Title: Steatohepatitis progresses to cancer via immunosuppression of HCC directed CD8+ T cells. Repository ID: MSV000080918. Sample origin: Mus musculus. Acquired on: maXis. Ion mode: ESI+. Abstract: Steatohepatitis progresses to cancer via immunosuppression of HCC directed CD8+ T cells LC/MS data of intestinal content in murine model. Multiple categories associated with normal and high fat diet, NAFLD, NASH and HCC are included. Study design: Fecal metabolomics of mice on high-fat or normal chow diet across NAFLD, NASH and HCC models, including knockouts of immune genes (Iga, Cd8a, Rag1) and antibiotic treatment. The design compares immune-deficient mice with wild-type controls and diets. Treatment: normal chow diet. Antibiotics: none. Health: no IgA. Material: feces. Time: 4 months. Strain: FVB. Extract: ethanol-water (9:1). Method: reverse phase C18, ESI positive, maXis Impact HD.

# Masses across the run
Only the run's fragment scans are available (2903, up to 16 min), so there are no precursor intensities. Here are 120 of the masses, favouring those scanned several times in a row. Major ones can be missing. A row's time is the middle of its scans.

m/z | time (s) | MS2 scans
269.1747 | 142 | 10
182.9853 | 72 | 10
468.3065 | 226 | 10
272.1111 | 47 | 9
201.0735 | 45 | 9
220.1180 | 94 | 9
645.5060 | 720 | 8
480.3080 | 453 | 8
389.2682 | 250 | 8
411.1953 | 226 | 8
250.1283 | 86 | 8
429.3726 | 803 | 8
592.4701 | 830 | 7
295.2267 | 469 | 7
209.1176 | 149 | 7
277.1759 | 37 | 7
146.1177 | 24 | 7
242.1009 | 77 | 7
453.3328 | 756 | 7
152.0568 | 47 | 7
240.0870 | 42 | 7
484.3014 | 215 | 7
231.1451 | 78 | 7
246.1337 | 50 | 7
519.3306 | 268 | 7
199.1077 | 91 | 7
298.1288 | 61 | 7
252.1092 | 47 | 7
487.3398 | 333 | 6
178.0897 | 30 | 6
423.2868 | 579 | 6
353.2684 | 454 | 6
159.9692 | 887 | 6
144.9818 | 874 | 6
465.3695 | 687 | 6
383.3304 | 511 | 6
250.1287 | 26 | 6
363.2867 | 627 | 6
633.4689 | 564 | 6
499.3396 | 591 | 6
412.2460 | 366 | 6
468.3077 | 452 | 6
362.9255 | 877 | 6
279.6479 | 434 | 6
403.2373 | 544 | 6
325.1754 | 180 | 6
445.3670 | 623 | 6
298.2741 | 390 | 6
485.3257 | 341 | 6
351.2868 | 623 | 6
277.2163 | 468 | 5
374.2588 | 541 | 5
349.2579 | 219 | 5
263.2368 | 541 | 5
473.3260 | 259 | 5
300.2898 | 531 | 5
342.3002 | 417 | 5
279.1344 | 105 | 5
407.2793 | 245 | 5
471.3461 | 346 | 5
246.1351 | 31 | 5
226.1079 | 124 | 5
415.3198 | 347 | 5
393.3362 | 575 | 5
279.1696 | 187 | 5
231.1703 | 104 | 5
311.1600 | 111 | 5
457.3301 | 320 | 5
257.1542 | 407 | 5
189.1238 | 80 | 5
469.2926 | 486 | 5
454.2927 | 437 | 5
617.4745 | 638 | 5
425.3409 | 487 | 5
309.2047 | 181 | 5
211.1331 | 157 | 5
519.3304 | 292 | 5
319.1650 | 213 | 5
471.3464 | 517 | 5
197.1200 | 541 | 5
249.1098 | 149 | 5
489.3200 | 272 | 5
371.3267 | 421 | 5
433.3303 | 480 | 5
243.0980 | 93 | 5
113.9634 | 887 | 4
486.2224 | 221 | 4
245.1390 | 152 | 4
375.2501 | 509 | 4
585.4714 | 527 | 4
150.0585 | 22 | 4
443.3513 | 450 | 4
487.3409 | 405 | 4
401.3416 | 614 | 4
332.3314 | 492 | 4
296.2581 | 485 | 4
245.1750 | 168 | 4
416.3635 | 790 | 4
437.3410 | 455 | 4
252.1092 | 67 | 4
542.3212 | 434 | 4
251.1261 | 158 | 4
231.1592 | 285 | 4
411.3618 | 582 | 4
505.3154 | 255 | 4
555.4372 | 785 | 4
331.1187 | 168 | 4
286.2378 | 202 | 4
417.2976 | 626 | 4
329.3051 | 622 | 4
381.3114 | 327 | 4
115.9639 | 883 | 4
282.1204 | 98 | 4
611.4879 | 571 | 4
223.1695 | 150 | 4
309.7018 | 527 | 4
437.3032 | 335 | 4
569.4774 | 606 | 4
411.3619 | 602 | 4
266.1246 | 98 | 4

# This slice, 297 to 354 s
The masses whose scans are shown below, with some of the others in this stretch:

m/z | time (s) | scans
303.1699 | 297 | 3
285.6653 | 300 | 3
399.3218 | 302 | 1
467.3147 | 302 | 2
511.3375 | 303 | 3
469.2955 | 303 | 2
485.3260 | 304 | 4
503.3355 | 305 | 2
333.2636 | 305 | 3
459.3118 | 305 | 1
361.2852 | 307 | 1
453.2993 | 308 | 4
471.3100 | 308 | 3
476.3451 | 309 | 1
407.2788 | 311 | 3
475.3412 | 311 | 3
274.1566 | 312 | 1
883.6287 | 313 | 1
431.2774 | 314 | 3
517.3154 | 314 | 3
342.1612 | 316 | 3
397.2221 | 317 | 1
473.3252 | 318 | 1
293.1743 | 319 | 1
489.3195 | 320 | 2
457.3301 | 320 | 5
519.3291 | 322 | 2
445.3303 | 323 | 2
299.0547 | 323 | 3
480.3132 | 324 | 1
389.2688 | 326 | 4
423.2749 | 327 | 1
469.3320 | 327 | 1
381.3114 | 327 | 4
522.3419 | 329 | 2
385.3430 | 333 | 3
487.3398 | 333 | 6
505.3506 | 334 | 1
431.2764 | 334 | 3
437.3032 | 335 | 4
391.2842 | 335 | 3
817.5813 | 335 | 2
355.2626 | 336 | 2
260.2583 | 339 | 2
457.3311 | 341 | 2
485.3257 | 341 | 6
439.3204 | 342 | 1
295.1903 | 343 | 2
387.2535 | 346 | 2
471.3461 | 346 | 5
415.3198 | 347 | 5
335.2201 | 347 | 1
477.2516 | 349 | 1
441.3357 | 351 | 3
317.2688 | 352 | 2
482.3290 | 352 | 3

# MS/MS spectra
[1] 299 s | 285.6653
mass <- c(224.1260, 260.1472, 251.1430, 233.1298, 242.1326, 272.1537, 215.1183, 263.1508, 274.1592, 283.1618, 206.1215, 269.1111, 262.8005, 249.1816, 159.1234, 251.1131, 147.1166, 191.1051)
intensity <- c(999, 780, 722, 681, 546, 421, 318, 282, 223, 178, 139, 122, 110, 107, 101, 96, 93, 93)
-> No confident match or formula.

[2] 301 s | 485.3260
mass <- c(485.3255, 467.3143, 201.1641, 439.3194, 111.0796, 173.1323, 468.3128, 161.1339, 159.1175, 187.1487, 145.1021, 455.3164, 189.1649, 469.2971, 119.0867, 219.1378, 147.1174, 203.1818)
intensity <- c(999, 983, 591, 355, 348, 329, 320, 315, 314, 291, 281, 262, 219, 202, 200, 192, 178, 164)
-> C30H45O5+; most likely C30H44O5 as [M+H]+. No structure assigned. (p = 0.79).
Peak assignments: m/z 111.0796 C7H11O+; m/z 145.1021 C11H13+; m/z 147.1174 C11H15+; m/z 159.1175 C12H15+; m/z 173.1323 C13H17+; m/z 187.1487 C14H19+; m/z 201.1641 C15H21+; m/z 219.1378 C14H19O2+; m/z 439.3194 C29H43O3+ (CH2O2 lost); m/z 455.3164 C29H43O4+ (CH2O lost); m/z 467.3143 C30H43O4+ (H2O lost); m/z 485.3255 C30H45O5+ (precursor)

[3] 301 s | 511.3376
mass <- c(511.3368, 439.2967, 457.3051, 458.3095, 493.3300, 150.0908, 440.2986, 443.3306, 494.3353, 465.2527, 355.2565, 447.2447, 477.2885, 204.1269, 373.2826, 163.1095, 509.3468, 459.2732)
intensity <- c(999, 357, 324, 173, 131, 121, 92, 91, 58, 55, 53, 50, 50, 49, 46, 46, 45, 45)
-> Tentative composition C27H47N2O7+. This scan alone may not settle the call. (p = 0.77).
Peak assignments: m/z 150.0908 C9H12NO+; m/z 439.2967 C27H39N2O3+; m/z 457.3051 C27H41N2O4+ (3 H2O lost); m/z 458.3095 C24H44NO7+ (C3H3N lost); m/z 511.3368 C27H47N2O7+ (precursor)

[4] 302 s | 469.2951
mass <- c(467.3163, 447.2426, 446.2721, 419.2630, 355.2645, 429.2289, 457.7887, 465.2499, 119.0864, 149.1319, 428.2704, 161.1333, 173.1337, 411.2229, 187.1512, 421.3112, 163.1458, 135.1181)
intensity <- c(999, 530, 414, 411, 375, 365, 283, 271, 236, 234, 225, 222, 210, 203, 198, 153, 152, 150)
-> Fragments with one fitting formula: 149.1319 C11H17+.

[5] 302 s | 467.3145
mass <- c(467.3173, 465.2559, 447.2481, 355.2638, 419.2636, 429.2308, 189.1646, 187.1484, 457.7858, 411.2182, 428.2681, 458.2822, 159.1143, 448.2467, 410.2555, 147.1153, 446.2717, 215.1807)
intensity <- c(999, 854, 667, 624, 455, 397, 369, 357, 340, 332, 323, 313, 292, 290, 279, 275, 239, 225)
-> Tentative composition C30H43O4+. This scan alone may not settle the call. Some main peaks are unassigned, so the spectrum may be mixed.

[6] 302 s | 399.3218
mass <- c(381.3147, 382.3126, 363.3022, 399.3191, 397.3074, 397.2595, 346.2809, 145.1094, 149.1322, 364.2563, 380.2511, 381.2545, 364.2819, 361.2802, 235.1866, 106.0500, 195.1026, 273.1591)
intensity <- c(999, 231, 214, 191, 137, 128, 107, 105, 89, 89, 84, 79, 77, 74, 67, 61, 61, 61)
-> Tentative composition C22H43N2O4+.

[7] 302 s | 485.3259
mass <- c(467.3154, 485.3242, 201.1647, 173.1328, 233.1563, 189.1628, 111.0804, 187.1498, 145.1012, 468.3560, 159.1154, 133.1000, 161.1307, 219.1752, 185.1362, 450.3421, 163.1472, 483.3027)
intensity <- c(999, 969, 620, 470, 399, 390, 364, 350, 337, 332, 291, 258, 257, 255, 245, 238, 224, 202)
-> Composition C30H45O5+; not identified further. This scan alone may not settle the call. (p = 0.95).
Peak assignments: m/z 111.0804 C7H11O+; m/z 145.1012 C11H13+; m/z 163.1472 C12H19+; m/z 173.1328 C13H17+; m/z 189.1628 C14H21+; m/z 201.1647 C15H21+; m/z 219.1752 C15H23O+; m/z 467.3154 C30H43O4+ (H2O lost); m/z 485.3242 C30H45O5+ (precursor)

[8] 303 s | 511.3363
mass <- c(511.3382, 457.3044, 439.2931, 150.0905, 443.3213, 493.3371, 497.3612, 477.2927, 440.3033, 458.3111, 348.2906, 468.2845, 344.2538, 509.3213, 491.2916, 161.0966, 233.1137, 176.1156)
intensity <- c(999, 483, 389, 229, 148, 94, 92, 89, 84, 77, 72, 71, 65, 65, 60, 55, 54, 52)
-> Losses from the precursor: 3 H2O to 457.3044.

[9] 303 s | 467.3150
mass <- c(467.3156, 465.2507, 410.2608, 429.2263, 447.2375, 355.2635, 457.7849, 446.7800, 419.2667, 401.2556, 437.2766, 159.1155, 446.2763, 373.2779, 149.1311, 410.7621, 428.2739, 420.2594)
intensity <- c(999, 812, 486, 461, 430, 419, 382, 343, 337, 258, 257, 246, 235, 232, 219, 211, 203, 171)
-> Tentative composition C30H43O4+. This scan alone may not settle the call. Some main peaks are unassigned, so the spectrum may be mixed.

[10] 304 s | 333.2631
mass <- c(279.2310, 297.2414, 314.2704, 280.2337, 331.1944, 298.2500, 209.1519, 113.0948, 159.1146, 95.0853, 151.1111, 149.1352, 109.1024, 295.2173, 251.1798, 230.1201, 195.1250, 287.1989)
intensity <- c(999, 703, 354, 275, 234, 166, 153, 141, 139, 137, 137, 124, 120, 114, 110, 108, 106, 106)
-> C18H37O5+; most likely C18H36O5 as [M+H]+. No structure assigned.

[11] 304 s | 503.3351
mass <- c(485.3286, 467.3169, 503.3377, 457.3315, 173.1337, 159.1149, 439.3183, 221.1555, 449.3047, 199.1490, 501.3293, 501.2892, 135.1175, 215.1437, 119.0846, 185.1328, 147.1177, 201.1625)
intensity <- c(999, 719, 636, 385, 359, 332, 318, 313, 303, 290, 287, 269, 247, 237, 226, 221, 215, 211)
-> Composition C30H47O6+; not identified further. This scan alone may not settle the call.

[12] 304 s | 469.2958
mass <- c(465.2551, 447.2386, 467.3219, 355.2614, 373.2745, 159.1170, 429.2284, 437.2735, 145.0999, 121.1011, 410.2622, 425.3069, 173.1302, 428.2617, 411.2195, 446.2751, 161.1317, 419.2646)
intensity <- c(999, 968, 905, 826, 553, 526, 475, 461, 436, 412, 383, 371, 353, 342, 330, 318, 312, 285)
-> Losses from the precursor: CO2 to 425.3069. Fragments with one fitting formula: 159.1170 C12H15+, 121.1011 C9H13+.

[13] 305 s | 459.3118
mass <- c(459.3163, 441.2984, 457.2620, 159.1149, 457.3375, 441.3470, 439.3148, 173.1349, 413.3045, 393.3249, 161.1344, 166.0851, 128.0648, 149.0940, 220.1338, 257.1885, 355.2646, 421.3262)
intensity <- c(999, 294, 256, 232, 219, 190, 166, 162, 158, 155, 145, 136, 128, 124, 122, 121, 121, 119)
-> Not annotated.

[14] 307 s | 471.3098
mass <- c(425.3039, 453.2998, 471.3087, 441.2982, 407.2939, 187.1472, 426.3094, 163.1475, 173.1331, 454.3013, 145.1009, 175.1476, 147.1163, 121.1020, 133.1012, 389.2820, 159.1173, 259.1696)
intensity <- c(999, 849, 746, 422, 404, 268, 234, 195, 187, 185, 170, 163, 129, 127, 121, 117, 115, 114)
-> C29H43O5+; most likely C29H42O5 as [M+H]+. No structure assigned. (p = 0.91).
Peak assignments: m/z 121.1020 C9H13+; m/z 133.1012 C10H13+; m/z 145.1009 C11H13+; m/z 147.1163 C11H15+; m/z 159.1173 C12H15+; m/z 163.1475 C12H19+; m/z 173.1331 C13H17+; m/z 175.1476 C13H19+; m/z 187.1472 C14H19+; m/z 259.1696 C17H23O2+; m/z 407.2939 C28H39O2+ (CH2O2 + H2O lost); m/z 425.3039 C28H41O3+ (CH2O2 lost); m/z 441.2982 C28H41O4+ (CH2O lost); m/z 453.2998 C29H41O4+ (H2O lost); m/z 471.3087 C29H43O5+ (precursor)

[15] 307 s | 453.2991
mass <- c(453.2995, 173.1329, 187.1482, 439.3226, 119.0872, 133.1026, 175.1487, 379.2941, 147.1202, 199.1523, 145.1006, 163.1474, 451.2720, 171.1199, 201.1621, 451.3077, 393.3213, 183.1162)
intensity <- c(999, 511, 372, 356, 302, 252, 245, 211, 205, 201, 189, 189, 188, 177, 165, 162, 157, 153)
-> Composition C29H41O4+; not identified further.

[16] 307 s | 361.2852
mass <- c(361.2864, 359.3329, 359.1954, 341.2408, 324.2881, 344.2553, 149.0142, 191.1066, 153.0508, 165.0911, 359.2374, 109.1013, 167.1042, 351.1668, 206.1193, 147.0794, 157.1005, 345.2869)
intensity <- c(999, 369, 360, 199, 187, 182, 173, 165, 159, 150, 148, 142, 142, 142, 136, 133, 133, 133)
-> Tentative composition C22H37N2O2+. This scan alone may not settle the call.

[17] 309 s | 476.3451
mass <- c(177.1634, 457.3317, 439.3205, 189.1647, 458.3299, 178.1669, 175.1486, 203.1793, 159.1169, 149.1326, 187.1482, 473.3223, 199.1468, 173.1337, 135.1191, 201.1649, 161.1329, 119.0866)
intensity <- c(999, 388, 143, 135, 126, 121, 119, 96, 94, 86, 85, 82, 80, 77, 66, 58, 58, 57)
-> Tentative composition C29H47O5+. What was isolated is the M+1 isotope of that ion. (p = 0.68)

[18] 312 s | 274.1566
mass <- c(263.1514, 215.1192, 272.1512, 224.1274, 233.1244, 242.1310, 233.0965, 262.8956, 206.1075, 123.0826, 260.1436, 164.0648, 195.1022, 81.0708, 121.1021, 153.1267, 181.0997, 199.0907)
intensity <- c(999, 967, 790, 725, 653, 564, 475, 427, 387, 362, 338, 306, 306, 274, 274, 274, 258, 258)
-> Losses from the precursor: CH4O to 242.1310.

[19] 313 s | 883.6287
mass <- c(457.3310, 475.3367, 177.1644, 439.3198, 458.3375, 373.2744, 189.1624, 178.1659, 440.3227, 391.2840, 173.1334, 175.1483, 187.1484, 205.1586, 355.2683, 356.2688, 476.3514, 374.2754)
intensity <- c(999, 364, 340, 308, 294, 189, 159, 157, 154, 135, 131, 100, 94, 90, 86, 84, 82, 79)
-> No confident match or formula.

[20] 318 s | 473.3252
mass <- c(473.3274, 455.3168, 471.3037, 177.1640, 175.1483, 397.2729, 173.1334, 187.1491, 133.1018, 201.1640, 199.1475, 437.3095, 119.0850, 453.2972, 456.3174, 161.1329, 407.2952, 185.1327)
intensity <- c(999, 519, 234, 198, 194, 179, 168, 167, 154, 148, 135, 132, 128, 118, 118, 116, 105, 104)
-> Composition C29H45O5+; not identified further. (p = 0.97).
Peak assignments: m/z 119.0850 C9H11+; m/z 133.1018 C10H13+; m/z 161.1329 C12H17+; m/z 173.1334 C13H17+; m/z 175.1483 C13H19+; m/z 177.1640 C13H21+; m/z 185.1327 C14H17+; m/z 199.1475 C15H19+; m/z 201.1640 C15H21+; m/z 397.2729 C26H37O3+ (C3H8O2 lost); m/z 407.2952 C28H39O2+; m/z 455.3168 C29H43O4+ (H2O lost); m/z 473.3274 C29H45O5+ (precursor)

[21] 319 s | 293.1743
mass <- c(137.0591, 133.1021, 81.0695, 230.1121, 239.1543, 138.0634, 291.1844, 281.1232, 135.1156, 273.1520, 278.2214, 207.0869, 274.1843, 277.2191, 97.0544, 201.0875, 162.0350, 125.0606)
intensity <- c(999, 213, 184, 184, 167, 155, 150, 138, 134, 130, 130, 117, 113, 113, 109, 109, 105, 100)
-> Tentative composition C17H25O4+. Some main peaks are unassigned, so the spectrum may be mixed.

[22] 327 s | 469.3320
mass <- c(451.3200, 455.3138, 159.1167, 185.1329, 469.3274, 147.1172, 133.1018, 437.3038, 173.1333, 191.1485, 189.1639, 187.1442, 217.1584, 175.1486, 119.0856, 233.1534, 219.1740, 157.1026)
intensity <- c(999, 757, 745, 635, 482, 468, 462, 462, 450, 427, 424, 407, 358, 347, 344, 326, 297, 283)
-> Tentative composition C30H45O4+. (p = 0.84).
Peak assignments: m/z 119.0856 C9H11+; m/z 133.1018 C10H13+; m/z 147.1172 C11H15+; m/z 159.1167 C12H15+; m/z 173.1333 C13H17+; m/z 175.1486 C13H19+; m/z 185.1329 C14H17+; m/z 189.1639 C14H21+; m/z 217.1584 C15H21O+; m/z 219.1740 C15H23O+; m/z 233.1534 C15H21O2+; m/z 437.3038 C29H41O3+ (CH4O lost); m/z 451.3200 C30H43O3+ (H2O lost); m/z 455.3138 C29H43O4+ (CH2 lost); m/z 469.3274 C30H45O4+ (precursor)

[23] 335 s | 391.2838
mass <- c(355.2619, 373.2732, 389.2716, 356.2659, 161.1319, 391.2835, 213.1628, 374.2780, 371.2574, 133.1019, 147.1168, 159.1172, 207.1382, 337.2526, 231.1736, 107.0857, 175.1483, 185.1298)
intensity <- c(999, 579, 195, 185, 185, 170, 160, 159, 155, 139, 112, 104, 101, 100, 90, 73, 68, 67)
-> Composition C24H39O4+; not identified further. (p = 1.00).
Peak assignments: m/z 107.0857 C8H11+; m/z 133.1019 C10H13+; m/z 147.1168 C11H15+; m/z 159.1172 C12H15+; m/z 161.1319 C12H17+; m/z 175.1483 C13H19+; m/z 207.1382 C13H19O2+ (C11H20O2 lost); m/z 213.1628 C16H21+ (C8H18O4 lost); m/z 231.1736 C16H23O+ (C8H16O3 lost); m/z 337.2526 C24H33O+ (3 H2O lost); m/z 355.2619 C24H35O2+ (2 H2O lost); m/z 373.2732 C24H37O3+ (H2O lost); m/z 391.2835 C24H39O4+ (precursor)

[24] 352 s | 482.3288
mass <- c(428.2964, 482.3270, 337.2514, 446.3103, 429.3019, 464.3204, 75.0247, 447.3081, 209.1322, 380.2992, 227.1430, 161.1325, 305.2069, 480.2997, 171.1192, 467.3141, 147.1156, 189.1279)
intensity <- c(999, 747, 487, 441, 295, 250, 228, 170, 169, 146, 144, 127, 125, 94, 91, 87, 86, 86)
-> [M+H]+ of C27H47NO4S; a weak lead is CSCCNC(=O)CCC(C)C1CCC2C3C(O)CC4CC(O)CCC4(C)C3CC(O)C12C or something close to it. (p = 0.52).
Possible structures for C27H47NO4S [M+H]+ (probability): CSCCNC(=O)CCC(C)C1CCC2C3C(O)CC4CC(O)CCC4(C)C3CC(O)C12C 0.41; CSCCNC(=O)CCC(C)C1CCC2C3C(O)C(O)C4CC(O)CCC4(C)C3CCC12C 0.12; something else 0.47
Peak assignments: m/z 161.1325 C12H17+; m/z 171.1192 C10H19S+; m/z 189.1279 C13H17O+; m/z 209.1322 C16H17+; m/z 227.1430 C16H19O+; m/z 337.2514 C24H33O+; m/z 380.2992 C23H42NOS+ (C4H6O3 lost); m/z 428.2964 C27H42NOS+ (3 H2O lost); m/z 464.3204 C27H46NO3S+ (H2O lost); m/z 482.3270 C27H48NO4S+ (precursor)

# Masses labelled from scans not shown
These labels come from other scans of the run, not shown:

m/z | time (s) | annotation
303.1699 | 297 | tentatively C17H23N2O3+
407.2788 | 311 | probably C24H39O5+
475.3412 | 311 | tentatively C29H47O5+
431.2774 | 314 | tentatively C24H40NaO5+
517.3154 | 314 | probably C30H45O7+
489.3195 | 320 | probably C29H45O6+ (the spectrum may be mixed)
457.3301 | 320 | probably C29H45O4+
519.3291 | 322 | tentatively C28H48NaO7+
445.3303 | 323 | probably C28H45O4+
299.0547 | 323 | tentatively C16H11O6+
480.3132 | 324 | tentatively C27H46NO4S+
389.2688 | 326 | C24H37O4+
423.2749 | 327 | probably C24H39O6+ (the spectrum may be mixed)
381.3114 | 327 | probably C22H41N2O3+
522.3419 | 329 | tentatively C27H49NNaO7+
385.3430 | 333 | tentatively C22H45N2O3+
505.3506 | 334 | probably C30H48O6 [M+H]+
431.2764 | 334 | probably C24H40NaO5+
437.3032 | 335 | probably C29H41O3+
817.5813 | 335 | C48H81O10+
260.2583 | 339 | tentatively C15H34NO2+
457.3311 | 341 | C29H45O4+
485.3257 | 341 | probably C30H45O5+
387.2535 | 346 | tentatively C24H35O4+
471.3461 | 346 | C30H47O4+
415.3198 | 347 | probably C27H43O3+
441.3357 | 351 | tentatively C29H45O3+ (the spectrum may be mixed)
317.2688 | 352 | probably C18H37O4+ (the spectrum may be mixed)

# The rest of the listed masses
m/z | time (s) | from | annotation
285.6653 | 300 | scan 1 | unknown
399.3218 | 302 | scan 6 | tentatively C22H43N2O4+
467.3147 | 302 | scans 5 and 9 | tentatively C30H43O4+ (the spectrum may be mixed)
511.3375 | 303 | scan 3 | tentatively C27H47N2O7+
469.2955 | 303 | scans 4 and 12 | unknown
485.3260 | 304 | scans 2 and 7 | probably C30H44O5 [M+H]+
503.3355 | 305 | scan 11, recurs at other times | probably C30H47O6+ (perhaps background, or a peak's tail)
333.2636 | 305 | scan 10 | probably C18H36O5 [M+H]+
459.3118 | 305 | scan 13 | unknown
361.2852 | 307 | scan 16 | tentatively C22H37N2O2+
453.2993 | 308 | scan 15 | probably C29H41O4+
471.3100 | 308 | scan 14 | probably C29H42O5 [M+H]+
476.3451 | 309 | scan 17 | perhaps an isotope peak of C29H47O5+
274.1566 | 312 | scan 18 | unknown
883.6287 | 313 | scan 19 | unknown
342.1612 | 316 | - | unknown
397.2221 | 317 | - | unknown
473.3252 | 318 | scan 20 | C29H45O5+
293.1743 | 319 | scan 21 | tentatively C17H25O4+ (the spectrum may be mixed)
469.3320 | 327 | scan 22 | tentatively C30H45O4+
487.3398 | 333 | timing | probably [M+H-H2O]+ of the molecule that gives 505.3506 (C30H48O6)
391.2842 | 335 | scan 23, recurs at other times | C24H39O4+ (perhaps background, or a peak's tail)
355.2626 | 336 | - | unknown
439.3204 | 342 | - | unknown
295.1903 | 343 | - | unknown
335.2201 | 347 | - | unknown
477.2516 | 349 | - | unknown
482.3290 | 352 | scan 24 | tentatively CSCCNC(=O)CCC(C)C1CCC2C3C(O)CC4CC(O)CCC4(C)C3CC(O)C12C or an isomer, C27H47NO4S [M+H]+

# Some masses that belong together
- At 334 s, 2 masses probably come from one molecule, C30H48O6: 505.3506 [M+H]+ and 487.3398 [M+H-H2O]+.